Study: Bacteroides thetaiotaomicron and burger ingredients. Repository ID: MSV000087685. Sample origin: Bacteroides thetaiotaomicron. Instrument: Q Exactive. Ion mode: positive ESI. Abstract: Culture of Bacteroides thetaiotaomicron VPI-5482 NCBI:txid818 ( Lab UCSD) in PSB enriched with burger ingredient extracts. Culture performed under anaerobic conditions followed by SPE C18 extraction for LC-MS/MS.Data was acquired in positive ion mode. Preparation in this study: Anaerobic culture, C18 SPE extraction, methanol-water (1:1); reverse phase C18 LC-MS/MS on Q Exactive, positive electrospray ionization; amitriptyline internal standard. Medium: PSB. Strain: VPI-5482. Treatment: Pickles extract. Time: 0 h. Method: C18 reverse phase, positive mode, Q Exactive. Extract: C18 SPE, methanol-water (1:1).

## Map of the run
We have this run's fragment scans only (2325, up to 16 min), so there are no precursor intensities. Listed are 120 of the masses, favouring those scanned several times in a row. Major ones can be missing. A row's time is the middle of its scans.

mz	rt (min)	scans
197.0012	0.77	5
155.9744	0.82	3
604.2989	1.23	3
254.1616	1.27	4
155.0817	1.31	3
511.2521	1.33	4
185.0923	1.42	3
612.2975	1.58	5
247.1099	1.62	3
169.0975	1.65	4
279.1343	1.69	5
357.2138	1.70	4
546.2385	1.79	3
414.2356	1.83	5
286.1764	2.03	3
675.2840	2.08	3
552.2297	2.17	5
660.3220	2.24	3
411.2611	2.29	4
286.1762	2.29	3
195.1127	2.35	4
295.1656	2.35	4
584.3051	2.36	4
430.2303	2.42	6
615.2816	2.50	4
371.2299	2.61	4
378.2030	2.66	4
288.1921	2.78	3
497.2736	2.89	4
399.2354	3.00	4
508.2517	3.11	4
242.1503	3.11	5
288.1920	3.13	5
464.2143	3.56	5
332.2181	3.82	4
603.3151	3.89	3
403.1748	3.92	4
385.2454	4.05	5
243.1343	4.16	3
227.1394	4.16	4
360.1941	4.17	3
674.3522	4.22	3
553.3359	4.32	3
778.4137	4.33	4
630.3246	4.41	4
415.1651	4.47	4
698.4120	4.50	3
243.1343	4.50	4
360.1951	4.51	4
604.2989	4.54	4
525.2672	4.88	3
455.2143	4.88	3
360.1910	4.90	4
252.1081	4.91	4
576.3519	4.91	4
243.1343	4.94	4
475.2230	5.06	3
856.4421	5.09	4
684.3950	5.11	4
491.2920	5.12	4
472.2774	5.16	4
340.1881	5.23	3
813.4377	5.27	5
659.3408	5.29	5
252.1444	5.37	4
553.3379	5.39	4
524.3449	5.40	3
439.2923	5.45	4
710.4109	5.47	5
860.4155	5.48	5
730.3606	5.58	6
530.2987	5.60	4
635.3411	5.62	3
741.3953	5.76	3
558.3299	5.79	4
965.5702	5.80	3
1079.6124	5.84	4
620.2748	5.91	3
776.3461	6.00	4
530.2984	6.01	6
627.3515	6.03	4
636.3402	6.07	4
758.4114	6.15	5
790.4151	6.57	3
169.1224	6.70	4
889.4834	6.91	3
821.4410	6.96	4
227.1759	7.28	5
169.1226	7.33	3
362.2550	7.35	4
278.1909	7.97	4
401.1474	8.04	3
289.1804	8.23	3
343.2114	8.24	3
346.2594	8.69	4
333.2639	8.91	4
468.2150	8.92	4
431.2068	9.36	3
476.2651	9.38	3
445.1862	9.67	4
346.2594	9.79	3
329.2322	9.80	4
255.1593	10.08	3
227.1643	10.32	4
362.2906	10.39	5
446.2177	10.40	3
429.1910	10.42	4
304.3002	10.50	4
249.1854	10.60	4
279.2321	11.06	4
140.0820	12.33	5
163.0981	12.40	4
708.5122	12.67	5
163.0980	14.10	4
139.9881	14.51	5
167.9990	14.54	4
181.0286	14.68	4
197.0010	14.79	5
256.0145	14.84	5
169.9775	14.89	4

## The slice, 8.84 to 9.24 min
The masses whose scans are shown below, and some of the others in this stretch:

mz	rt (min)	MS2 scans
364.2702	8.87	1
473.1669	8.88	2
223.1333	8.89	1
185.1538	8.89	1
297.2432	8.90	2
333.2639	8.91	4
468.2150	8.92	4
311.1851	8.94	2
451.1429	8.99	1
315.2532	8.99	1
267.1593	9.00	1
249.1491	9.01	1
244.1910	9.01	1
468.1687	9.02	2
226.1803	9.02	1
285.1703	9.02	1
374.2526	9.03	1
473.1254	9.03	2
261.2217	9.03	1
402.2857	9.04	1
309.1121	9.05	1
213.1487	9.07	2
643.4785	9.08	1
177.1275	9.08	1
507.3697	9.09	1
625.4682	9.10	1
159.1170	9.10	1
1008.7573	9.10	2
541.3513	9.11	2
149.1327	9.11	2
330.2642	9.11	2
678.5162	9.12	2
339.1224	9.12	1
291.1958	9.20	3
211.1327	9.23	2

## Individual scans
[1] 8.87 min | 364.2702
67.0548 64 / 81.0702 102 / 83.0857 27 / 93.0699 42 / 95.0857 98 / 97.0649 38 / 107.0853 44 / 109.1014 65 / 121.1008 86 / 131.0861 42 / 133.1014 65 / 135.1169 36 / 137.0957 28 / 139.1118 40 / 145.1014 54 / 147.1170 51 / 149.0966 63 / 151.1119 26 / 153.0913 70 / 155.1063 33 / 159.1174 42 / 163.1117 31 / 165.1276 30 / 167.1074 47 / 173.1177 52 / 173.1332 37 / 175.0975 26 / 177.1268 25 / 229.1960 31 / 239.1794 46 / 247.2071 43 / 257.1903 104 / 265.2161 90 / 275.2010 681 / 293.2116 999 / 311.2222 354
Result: Ion C18H38NO6+, likely [M+NH4]+ of C18H34O6; structure open. Confidence 0.99. Likely class: Fatty Acyls.
Peaks:
311.2222 = C18H31O4+ loss of 2 H2O + NH3
293.2116 = C18H29O3+
275.2010 = C18H27O2+
265.2161 = C17H29O2+
173.1177 = C9H17O3+ loss of C9H21NO3
167.1074 = C10H15O2+
159.1174 = C12H15+
153.0913 = C9H13O2+
149.0966 = C10H13O+
147.1170 = C11H15+
145.1014 = C11H13+
139.1118 = C9H15O+
133.1014 = C10H13+
131.0861 = C10H11+
121.1008 = C9H13+
109.1014 = C8H13+
107.0853 = C8H11+
95.0857 = C7H11+
93.0699 = C7H9+
81.0702 = C6H9+
67.0548 = C5H7+

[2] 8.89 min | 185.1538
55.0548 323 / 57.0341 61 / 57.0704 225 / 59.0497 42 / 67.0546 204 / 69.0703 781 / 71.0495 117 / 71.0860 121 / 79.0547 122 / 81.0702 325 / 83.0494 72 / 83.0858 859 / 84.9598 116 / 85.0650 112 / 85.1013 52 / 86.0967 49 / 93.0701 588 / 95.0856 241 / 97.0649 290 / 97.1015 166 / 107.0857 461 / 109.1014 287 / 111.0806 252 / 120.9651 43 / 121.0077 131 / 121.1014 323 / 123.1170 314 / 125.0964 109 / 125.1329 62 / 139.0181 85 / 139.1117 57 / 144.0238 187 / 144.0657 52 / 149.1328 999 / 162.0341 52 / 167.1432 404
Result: [M+H]+ of C11H20O2. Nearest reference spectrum delta-Undecalactone, CCCCCCC1CCCC(=O)O1; the fit is partial, so an isomer is as likely. Alternative with the same formula: gamma-Undecalactone (CCCCCCCC1CCC(=O)O1).
Peaks:
167.1432 = C11H19O+ loss of H2O
149.1328 = C11H17+ loss of 2 H2O
125.0964 = C8H13O+ loss of C3H8O
123.1170 = C9H15+ loss of C2H6O2
121.1014 = C9H13+
111.0806 = C7H11O+ loss of C4H10O
109.1014 = C8H13+ loss of C3H8O2
107.0857 = C8H11+
97.0649 = C6H9O+ loss of C5H12O
95.0856 = C7H11+ loss of C4H10O2
93.0701 = C7H9+
83.0858 = C6H11+ loss of C5H10O2
81.0702 = C6H9+ loss of C5H12O2

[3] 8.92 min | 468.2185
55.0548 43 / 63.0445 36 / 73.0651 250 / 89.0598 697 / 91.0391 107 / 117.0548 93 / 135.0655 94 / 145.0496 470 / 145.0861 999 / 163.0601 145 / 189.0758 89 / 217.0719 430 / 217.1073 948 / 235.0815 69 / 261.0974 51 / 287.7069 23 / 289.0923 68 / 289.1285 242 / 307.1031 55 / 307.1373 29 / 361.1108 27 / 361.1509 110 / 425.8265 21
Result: Ranked ion formulas (unconfirmed): C18H34N3O11+, score 0.30. Low-mass fragments fit 145.0861 C7H13O3+, 145.0496 C6H9O4+, 135.0655 C5H11O4+, 117.0548 C5H9O3+, 91.0391 C3H7O3+, 89.0598 C4H9O2+, 73.0651 C4H9O+.

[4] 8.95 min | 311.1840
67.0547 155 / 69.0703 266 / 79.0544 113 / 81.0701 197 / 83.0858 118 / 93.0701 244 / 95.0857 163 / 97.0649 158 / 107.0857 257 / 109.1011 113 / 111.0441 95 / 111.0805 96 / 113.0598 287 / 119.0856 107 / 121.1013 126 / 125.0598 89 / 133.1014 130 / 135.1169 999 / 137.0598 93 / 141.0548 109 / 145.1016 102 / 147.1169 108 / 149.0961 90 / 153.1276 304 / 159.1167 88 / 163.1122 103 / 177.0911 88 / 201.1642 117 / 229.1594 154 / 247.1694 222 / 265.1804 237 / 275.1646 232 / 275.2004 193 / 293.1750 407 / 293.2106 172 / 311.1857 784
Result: Composition C17H27O5+; not identified further. Confidence 0.98.
Peaks:
311.1857 = C17H27O5+ precursor
293.1750 = C17H25O4+ loss of H2O
275.1646 = C17H23O3+ loss of 2 H2O
265.1804 = C16H25O3+ loss of CH2O2
247.1694 = C16H23O2+ loss of CH2O2 + H2O
229.1594 = C16H21O+
201.1642 = C15H21+ loss of C2H6O5
177.0911 = C11H13O2+ loss of C6H14O3
163.1122 = C11H15O+ loss of C6H12O4
159.1167 = C12H15+ loss of C5H12O5
153.1276 = C10H17O+ loss of C7H10O4
149.0961 = C10H13O+ loss of C7H14O4
147.1169 = C11H15+ loss of C6H12O5
145.1016 = C11H13+ loss of C6H14O5
141.0548 = C7H9O3+ loss of C10H18O2
137.0598 = C8H9O2+ loss of C9H18O3
135.1169 = C10H15+ loss of C7H12O5
133.1014 = C10H13+ loss of C7H14O5
125.0598 = C7H9O2+ loss of C10H18O3
121.1013 = C9H13+ loss of C8H14O5
119.0856 = C9H11+ loss of C8H16O5
113.0598 = C6H9O2+ loss of C11H18O3
111.0805 = C7H11O+
111.0441 = C6H7O2+
109.1011 = C8H13+
107.0857 = C8H11+
97.0649 = C6H9O+
95.0857 = C7H11+
93.0701 = C7H9+
83.0858 = C6H11+
81.0701 = C6H9+
79.0544 = C6H7+
69.0703 = C5H9+
67.0547 = C5H7+

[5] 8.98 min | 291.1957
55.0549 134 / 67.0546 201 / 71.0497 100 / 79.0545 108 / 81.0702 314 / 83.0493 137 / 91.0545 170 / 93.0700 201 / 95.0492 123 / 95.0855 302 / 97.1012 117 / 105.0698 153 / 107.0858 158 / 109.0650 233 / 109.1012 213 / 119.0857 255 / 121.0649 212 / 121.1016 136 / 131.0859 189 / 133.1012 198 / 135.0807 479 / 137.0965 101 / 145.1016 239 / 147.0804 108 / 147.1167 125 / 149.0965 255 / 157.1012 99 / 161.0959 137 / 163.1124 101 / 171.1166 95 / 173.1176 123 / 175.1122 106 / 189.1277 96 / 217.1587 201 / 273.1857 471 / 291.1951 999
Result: Composition C18H27O3+; not identified further. Confidence 1.00.
Peaks:
291.1951 = C18H27O3+ precursor
273.1857 = C18H25O2+ loss of H2O
217.1587 = C15H21O+ loss of C3H6O2
189.1277 = C13H17O+ loss of C5H10O2
175.1122 = C12H15O+ loss of C6H12O2
173.1176 = C9H17O3+ loss of C9H10
171.1166 = C13H15+ loss of C5H12O3
163.1124 = C11H15O+ loss of C7H12O2
161.0959 = C11H13O+ loss of C7H14O2
157.1012 = C12H13+ loss of C6H14O3
149.0965 = C10H13O+ loss of C8H14O2
147.1167 = C11H15+ loss of C7H12O3
147.0804 = C10H11O+ loss of C8H16O2
145.1016 = C11H13+ loss of C7H14O3
137.0965 = C9H13O+ loss of C9H14O2
135.0807 = C9H11O+ loss of C9H16O2
133.1012 = C10H13+ loss of C8H14O3
131.0859 = C10H11+ loss of C8H16O3
121.1016 = C9H13+ loss of C9H14O3
121.0649 = C8H9O+ loss of C10H18O2
119.0857 = C9H11+ loss of C9H16O3
109.1012 = C8H13+ loss of C10H14O3
109.0650 = C7H9O+ loss of C11H18O2
107.0858 = C8H11+ loss of C10H16O3
105.0698 = C8H9+ loss of C10H18O3
97.1012 = C7H13+ loss of C11H14O3
95.0855 = C7H11+ loss of C11H16O3
95.0492 = C6H7O+ loss of C12H20O2
93.0700 = C7H9+ loss of C11H18O3
91.0545 = C7H7+
83.0493 = C5H7O+
81.0702 = C6H9+
79.0545 = C6H7+
71.0497 = C4H7O+
67.0546 = C5H7+
55.0549 = C4H7+

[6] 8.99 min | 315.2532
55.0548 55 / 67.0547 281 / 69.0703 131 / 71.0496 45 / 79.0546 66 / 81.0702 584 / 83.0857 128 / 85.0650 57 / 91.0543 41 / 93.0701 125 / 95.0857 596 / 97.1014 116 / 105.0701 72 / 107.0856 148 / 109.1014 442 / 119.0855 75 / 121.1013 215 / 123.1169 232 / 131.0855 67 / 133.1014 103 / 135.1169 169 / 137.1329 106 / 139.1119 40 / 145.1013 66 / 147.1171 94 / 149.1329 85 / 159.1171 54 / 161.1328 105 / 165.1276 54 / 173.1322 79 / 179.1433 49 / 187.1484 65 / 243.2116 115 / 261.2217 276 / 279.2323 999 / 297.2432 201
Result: Ion C18H35O4+, likely [M+H]+ of C18H34O4; structure open. Confidence 0.82.
Candidates for C18H34O4 [M+H]+, with the chance of each:
0.10 18-hydroxy-(9,10)-epoxy-octadecanoate, O=C(O)CCCCCCCC1OC1CCCCCCCCO
0.90 none of these
Peaks:
297.2432 = C18H33O3+ loss of H2O
279.2323 = C18H31O2+ loss of 2 H2O
261.2217 = C18H29O+ loss of 3 H2O
243.2116 = C18H27+
173.1322 = C13H17+
165.1276 = C11H17O+
161.1328 = C12H17+
159.1171 = C12H15+
149.1329 = C11H17+
147.1171 = C11H15+
145.1013 = C11H13+
139.1119 = C9H15O+ loss of C9H20O3
137.1329 = C10H17+ loss of C8H18O4
135.1169 = C10H15+
133.1014 = C10H13+
131.0855 = C10H11+
123.1169 = C9H15+ loss of C9H20O4
121.1013 = C9H13+
119.0855 = C9H11+
109.1014 = C8H13+
107.0856 = C8H11+
105.0701 = C8H9+
97.1014 = C7H13+
95.0857 = C7H11+
93.0701 = C7H9+
91.0543 = C7H7+
85.0650 = C5H9O+
83.0857 = C6H11+
81.0702 = C6H9+
79.0546 = C6H7+
71.0496 = C4H7O+
69.0703 = C5H9+
67.0547 = C5H7+
55.0548 = C4H7+

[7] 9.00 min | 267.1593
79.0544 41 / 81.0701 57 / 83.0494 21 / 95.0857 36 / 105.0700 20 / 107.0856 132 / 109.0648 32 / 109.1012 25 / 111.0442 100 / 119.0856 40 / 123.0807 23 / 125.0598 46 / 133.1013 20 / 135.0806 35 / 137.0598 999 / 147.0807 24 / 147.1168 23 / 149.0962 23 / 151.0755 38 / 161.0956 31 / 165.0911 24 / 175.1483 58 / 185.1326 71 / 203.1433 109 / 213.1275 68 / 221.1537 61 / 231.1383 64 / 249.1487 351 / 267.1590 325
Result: Composition C15H23O4+; not identified further. Confidence 1.00.
Peaks:
267.1590 = C15H23O4+ precursor
249.1487 = C15H21O3+ loss of H2O
231.1383 = C15H19O2+ loss of 2 H2O
221.1537 = C14H21O2+ loss of CH2O2
213.1275 = C15H17O+ loss of 3 H2O
203.1433 = C14H19O+ loss of CH2O2 + H2O
185.1326 = C14H17+
175.1483 = C13H19+ loss of C2H4O4
137.0598 = C8H9O2+ loss of C7H14O2
125.0598 = C7H9O2+ loss of C8H14O2
111.0442 = C6H7O2+ loss of C9H16O2
107.0856 = C8H11+ loss of C7H12O4
81.0701 = C6H9+ loss of C9H14O4
79.0544 = C6H7+ loss of C9H16O4

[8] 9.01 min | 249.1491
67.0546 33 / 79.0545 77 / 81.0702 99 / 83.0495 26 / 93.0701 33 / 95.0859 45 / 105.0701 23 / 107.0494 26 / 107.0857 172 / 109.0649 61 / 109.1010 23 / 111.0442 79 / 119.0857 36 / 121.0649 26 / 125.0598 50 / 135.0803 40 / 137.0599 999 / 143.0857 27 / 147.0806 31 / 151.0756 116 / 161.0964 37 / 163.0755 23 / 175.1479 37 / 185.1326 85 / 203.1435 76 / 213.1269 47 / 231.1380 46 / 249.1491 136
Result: Composition C15H21O3+; not identified further. Confidence 1.00.
Peaks:
249.1491 = C15H21O3+ precursor
231.1380 = C15H19O2+ loss of H2O
213.1269 = C15H17O+ loss of 2 H2O
203.1435 = C14H19O+ loss of CH2O2
185.1326 = C14H17+ loss of CH2O2 + H2O
151.0756 = C9H11O2+ loss of C6H10O
137.0599 = C8H9O2+ loss of C7H12O
125.0598 = C7H9O2+ loss of C8H12O
111.0442 = C6H7O2+ loss of C9H14O
109.0649 = C7H9O+ loss of C8H12O2
107.0857 = C8H11+ loss of C7H10O3
95.0859 = C7H11+ loss of C8H10O3
81.0702 = C6H9+ loss of C9H12O3
79.0545 = C6H7+ loss of C9H14O3

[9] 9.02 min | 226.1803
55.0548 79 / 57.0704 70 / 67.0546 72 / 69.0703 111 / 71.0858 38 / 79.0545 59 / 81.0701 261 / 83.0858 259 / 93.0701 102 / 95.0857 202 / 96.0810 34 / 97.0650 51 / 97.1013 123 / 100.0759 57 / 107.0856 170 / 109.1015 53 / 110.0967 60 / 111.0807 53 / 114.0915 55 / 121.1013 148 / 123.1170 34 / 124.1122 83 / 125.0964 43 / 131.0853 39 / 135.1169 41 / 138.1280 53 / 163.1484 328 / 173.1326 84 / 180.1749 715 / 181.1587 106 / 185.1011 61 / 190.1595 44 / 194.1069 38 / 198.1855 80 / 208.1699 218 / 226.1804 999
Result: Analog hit: FA 13:1;O2 | [M+H-H2O]+ | delta -0.9840 | +HN -O. That gives C13H24NO2+. The scaffold is a hypothesis.
Peaks:
226.1804 = C13H24NO2+ precursor
181.1587 = C12H21O+ loss of CH3NO
180.1749 = C12H22N+ loss of CH2O2
163.1484 = C12H19+ loss of CH5NO2
138.1280 = C9H16N+ loss of C4H8O2
135.1169 = C10H15+ loss of C3H9NO2
125.0964 = C8H13O+ loss of C5H11NO
124.1122 = C8H14N+ loss of C5H10O2
123.1170 = C9H15+ loss of C4H9NO2
121.1013 = C9H13+ loss of C4H11NO2
114.0915 = C6H12NO+ loss of C7H12O
111.0807 = C7H11O+ loss of C6H13NO
110.0967 = C7H12N+ loss of C6H12O2
109.1015 = C8H13+ loss of C5H11NO2
107.0856 = C8H11+ loss of C5H13NO2
100.0759 = C5H10NO+ loss of C8H14O
97.1013 = C7H13+ loss of C6H11NO2
97.0650 = C6H9O+ loss of C7H15NO
96.0810 = C6H10N+ loss of C7H14O2
95.0857 = C7H11+ loss of C6H13NO2
93.0701 = C7H9+ loss of C6H15NO2
83.0858 = C6H11+ loss of C7H13NO2
81.0701 = C6H9+ loss of C7H15NO2
79.0545 = C6H7+ loss of C7H17NO2
71.0858 = C5H11+ loss of C8H13NO2
69.0703 = C5H9+ loss of C8H15NO2
67.0546 = C5H7+ loss of C8H17NO2
57.0704 = C4H9+ loss of C9H15NO2
55.0548 = C4H7+ loss of C9H17NO2

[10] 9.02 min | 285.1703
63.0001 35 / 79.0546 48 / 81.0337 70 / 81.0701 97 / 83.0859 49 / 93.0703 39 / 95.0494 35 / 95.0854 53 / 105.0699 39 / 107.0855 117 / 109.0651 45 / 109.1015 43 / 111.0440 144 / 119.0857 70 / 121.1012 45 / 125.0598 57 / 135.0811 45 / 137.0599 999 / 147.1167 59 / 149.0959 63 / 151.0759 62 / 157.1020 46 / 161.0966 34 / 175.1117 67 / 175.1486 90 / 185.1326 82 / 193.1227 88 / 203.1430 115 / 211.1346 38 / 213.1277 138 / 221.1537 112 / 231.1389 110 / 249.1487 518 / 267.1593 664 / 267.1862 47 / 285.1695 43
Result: Composition C15H25O5+; not identified further. Confidence 1.00.
Peaks:
285.1695 = C15H25O5+ precursor
267.1593 = C15H23O4+ loss of H2O
249.1487 = C15H21O3+ loss of 2 H2O
231.1389 = C15H19O2+ loss of 3 H2O
221.1537 = C14H21O2+ loss of CH2O2 + H2O
213.1277 = C15H17O+
203.1430 = C14H19O+
193.1227 = C12H17O2+ loss of C3H8O3
185.1326 = C14H17+
175.1486 = C13H19+ loss of C2H6O5
175.1117 = C12H15O+
157.1020 = C12H13+
151.0759 = C9H11O2+ loss of C6H14O3
149.0959 = C10H13O+ loss of C5H12O4
147.1167 = C11H15+ loss of C4H10O5
137.0599 = C8H9O2+ loss of C7H16O3
135.0811 = C9H11O+ loss of C6H14O4
125.0598 = C7H9O2+ loss of C8H16O3
121.1012 = C9H13+ loss of C6H12O5
119.0857 = C9H11+ loss of C6H14O5
111.0440 = C6H7O2+ loss of C9H18O3
109.1015 = C8H13+ loss of C7H12O5
109.0651 = C7H9O+ loss of C8H16O4
107.0855 = C8H11+ loss of C7H14O5
95.0854 = C7H11+ loss of C8H14O5
83.0859 = C6H11+
81.0701 = C6H9+
81.0337 = C5H5O+
79.0546 = C6H7+

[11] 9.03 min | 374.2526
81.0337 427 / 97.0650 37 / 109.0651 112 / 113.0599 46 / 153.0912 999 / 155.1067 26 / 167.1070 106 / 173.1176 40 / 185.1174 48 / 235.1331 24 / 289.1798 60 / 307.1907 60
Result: Low-mass fragments fit 167.1070 C10H15O2+, 109.0651 C7H9O+, 81.0337 C5H5O+.

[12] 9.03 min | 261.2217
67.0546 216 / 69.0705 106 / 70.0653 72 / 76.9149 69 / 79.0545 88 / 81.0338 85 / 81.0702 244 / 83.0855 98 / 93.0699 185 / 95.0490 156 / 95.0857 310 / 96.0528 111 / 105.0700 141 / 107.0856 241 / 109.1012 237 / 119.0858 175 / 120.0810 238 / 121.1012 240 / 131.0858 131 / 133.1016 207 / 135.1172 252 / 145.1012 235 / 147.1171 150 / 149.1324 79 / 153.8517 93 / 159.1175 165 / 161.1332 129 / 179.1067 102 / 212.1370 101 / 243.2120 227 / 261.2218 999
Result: Level 4: C18H29O+.
Peaks:
261.2218 = C18H29O+ precursor
243.2120 = C18H27+ loss of H2O
161.1332 = C12H17+ loss of C6H12O
159.1175 = C12H15+ loss of C6H14O
149.1324 = C11H17+ loss of C7H12O
147.1171 = C11H15+ loss of C7H14O
145.1012 = C11H13+ loss of C7H16O
135.1172 = C10H15+ loss of C8H14O
133.1016 = C10H13+ loss of C8H16O
131.0858 = C10H11+ loss of C8H18O
121.1012 = C9H13+ loss of C9H16O
119.0858 = C9H11+ loss of C9H18O
109.1012 = C8H13+ loss of C10H16O
107.0856 = C8H11+ loss of C10H18O
105.0700 = C8H9+ loss of C10H20O
95.0857 = C7H11+ loss of C11H18O
95.0490 = C6H7O+ loss of C12H22
93.0699 = C7H9+ loss of C11H20O
83.0855 = C6H11+ loss of C12H18O
81.0702 = C6H9+ loss of C12H20O
81.0338 = C5H5O+ loss of C13H24
79.0545 = C6H7+ loss of C12H22O
69.0705 = C5H9+ loss of C13H20O
67.0546 = C5H7+ loss of C13H22O

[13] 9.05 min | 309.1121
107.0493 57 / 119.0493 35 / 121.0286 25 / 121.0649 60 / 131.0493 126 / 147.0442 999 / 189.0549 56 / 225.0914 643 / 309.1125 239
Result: C19H16O4, seen as [M+H]+. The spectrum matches Bisdemethoxycurcumin, O=C(C=Cc1ccc(O)cc1)CC(=O)C=Cc1ccc(O)cc1 (MSI level 2). Alternative with the same formula: 5-hydroxy-1,7-bis(4-hydroxyphenyl)hepta-1,4,6-trien-3-one (O=C(C=Cc1ccc(O)cc1)C=C(O)C=Cc1ccc(O)cc1). Belongs to Phenylpropanoids and polyketides / Diarylheptanoids.
Peaks:
309.1125 = C19H17O4+ precursor
225.0914 = C15H13O2+ loss of C4H4O2
189.0549 = C11H9O3+ loss of C8H8O
147.0442 = C9H7O2+ loss of C10H10O2
131.0493 = C9H7O+ loss of C10H10O3
121.0649 = C8H9O+ loss of C11H8O3
121.0286 = C7H5O2+ loss of C12H12O2
119.0493 = C8H7O+ loss of C11H10O3
107.0493 = C7H7O+

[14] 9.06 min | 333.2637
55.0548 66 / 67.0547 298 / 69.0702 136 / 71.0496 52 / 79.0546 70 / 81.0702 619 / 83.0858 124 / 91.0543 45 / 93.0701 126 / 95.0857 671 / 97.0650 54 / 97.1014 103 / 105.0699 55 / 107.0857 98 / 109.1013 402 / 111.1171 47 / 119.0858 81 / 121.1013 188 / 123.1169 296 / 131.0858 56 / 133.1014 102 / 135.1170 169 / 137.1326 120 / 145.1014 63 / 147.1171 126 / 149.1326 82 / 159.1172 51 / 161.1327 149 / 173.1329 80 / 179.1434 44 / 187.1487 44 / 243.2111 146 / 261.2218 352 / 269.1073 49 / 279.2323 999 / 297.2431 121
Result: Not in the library, but it fragments like 13,14-dihydro Prostaglandin F1-alpha (CCCCCC(O)CCC1C(O)CC(O)C1CCCCCCC(=O)O) offset by -26.0157 = -C2H2. Formula C18H36O5, [M+H]+. Suggests C2H2 fewer. Treat the relationship as a lead only.
Peaks:
297.2431 = C18H33O3+ loss of 2 H2O
279.2323 = C18H31O2+ loss of 3 H2O
261.2218 = C18H29O+
243.2111 = C18H27+
173.1329 = C13H17+
161.1327 = C12H17+
159.1172 = C12H15+
149.1326 = C11H17+
147.1171 = C11H15+
145.1014 = C11H13+
137.1326 = C10H17+
135.1170 = C10H15+
133.1014 = C10H13+
131.0858 = C10H11+
123.1169 = C9H15+
121.1013 = C9H13+
119.0858 = C9H11+
109.1013 = C8H13+
107.0857 = C8H11+
105.0699 = C8H9+
97.1014 = C7H13+
95.0857 = C7H11+
93.0701 = C7H9+
91.0543 = C7H7+
83.0858 = C6H11+
81.0702 = C6H9+
79.0546 = C6H7+
69.0702 = C5H9+
67.0547 = C5H7+
55.0548 = C4H7+

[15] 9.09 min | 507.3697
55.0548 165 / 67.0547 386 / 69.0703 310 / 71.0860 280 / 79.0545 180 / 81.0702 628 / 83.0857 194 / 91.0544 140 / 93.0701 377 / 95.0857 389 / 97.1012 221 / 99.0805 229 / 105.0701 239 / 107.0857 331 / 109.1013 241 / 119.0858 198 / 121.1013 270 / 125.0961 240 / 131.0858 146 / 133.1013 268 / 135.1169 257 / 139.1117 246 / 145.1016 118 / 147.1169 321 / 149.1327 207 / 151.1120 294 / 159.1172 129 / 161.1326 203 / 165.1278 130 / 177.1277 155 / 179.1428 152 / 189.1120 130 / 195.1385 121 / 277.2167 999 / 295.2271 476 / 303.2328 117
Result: Ion C30H51O6+, likely [M+H]+ of C30H50O6; structure open. Confidence 0.72.
Peaks:
303.2328 = C20H31O2+
295.2271 = C18H31O3+
277.2167 = C18H29O2+
195.1385 = C12H19O2+
189.1120 = C9H17O4+
179.1428 = C12H19O+
177.1277 = C12H17O+
165.1278 = C11H17O+
161.1326 = C12H17+
159.1172 = C12H15+
151.1120 = C10H15O+
149.1327 = C11H17+
147.1169 = C11H15+
145.1016 = C11H13+
139.1117 = C9H15O+
135.1169 = C10H15+
133.1013 = C10H13+
131.0858 = C10H11+
125.0961 = C8H13O+
121.1013 = C9H13+
119.0858 = C9H11+
109.1013 = C8H13+
107.0857 = C8H11+
105.0701 = C8H9+
99.0805 = C6H11O+
97.1012 = C7H13+
95.0857 = C7H11+
93.0701 = C7H9+
91.0544 = C7H7+
83.0857 = C6H11+
81.0702 = C6H9+
79.0545 = C6H7+
71.0860 = C5H11+
69.0703 = C5H9+
67.0547 = C5H7+
55.0548 = C4H7+

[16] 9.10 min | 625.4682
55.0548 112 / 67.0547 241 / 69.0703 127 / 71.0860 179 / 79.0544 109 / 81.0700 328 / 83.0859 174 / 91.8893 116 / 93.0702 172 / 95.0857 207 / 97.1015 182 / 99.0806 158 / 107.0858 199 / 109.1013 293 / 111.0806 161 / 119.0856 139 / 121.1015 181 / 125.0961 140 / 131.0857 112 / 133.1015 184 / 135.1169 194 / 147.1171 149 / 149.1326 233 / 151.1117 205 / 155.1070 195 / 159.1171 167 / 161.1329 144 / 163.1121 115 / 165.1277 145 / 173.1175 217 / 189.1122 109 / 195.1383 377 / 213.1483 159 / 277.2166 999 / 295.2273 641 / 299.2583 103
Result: Composition C36H65O8+; not identified further. Confidence 0.96.
Peaks:
299.2583 = C18H35O3+
295.2273 = C18H31O3+
277.2166 = C18H29O2+
213.1483 = C12H21O3+
195.1383 = C12H19O2+
189.1122 = C9H17O4+
173.1175 = C9H17O3+
165.1277 = C11H17O+
163.1121 = C11H15O+
161.1329 = C12H17+
159.1171 = C12H15+
155.1070 = C9H15O2+
151.1117 = C10H15O+
149.1326 = C11H17+
147.1171 = C11H15+
135.1169 = C10H15+
133.1015 = C10H13+
131.0857 = C10H11+
125.0961 = C8H13O+
121.1015 = C9H13+
119.0856 = C9H11+
111.0806 = C7H11O+
109.1013 = C8H13+
107.0858 = C8H11+
99.0806 = C6H11O+
97.1015 = C7H13+
95.0857 = C7H11+
93.0702 = C7H9+
83.0859 = C6H11+
81.0700 = C6H9+
79.0544 = C6H7+
71.0860 = C5H11+
69.0703 = C5H9+
67.0547 = C5H7+
55.0548 = C4H7+

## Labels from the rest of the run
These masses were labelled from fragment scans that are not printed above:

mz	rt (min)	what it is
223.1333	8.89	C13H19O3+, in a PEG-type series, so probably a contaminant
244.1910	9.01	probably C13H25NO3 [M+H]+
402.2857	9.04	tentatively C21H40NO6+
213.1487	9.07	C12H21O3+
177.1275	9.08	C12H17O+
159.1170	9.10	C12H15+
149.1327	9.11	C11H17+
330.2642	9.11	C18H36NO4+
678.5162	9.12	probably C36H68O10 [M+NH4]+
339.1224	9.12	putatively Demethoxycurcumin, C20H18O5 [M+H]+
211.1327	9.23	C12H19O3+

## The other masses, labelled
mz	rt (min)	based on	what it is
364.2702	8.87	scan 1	probably C18H34O6 [M+NH4]+
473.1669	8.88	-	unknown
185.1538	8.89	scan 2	tentatively delta-Undecalactone or an isomer, C11H20O2 [M+H]+
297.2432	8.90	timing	probably [M+H-2H2O]+ of the molecule that gives 333.2639 (C18H36O5)
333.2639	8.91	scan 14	probably C18H36O5 [M+H]+
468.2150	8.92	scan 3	unknown
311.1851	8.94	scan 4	C17H27O5+, in a PEG-type series, so probably a contaminant
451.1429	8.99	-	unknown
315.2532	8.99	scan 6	probably C18H34O4 [M+H]+
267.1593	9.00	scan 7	C15H23O4+, in a PEG-type series, so probably a contaminant
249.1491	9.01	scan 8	C15H21O3+
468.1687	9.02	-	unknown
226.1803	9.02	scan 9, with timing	probably [M+H-H2O]+ of the molecule that gives 244.1910 (C13H25NO3)
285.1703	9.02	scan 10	C15H25O5+
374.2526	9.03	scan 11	unknown
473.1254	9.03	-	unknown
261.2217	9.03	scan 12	C18H29O+
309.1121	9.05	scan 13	putatively Bisdemethoxycurcumin or an isomer, C19H16O4 [M+H]+
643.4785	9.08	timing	probably [M+H-H2O]+ of the molecule that gives 678.5162 (C36H68O10)
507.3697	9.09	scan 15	probably C30H50O6 [M+H]+
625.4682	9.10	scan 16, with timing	probably [M+H-2H2O]+ of the molecule that gives 678.5162 (C36H68O10)
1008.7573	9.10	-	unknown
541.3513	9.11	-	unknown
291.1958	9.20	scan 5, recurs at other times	C18H27O3+ (perhaps background, or a peak's tail)

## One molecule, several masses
- At 8.91 min, 2 masses probably come from one molecule, C18H36O5: 333.2639 [M+H]+ and 297.2432 [M+H-2H2O]+.
- At 9.01 min, 2 masses probably come from one molecule, C13H25NO3: 244.1910 [M+H]+ and 226.1803 [M+H-H2O]+.
- At 9.12 min, 3 masses probably come from one molecule, C36H68O10: 678.5162 [M+NH4]+, 643.4785 [M+H-H2O]+ and 625.4682 [M+H-2H2O]+.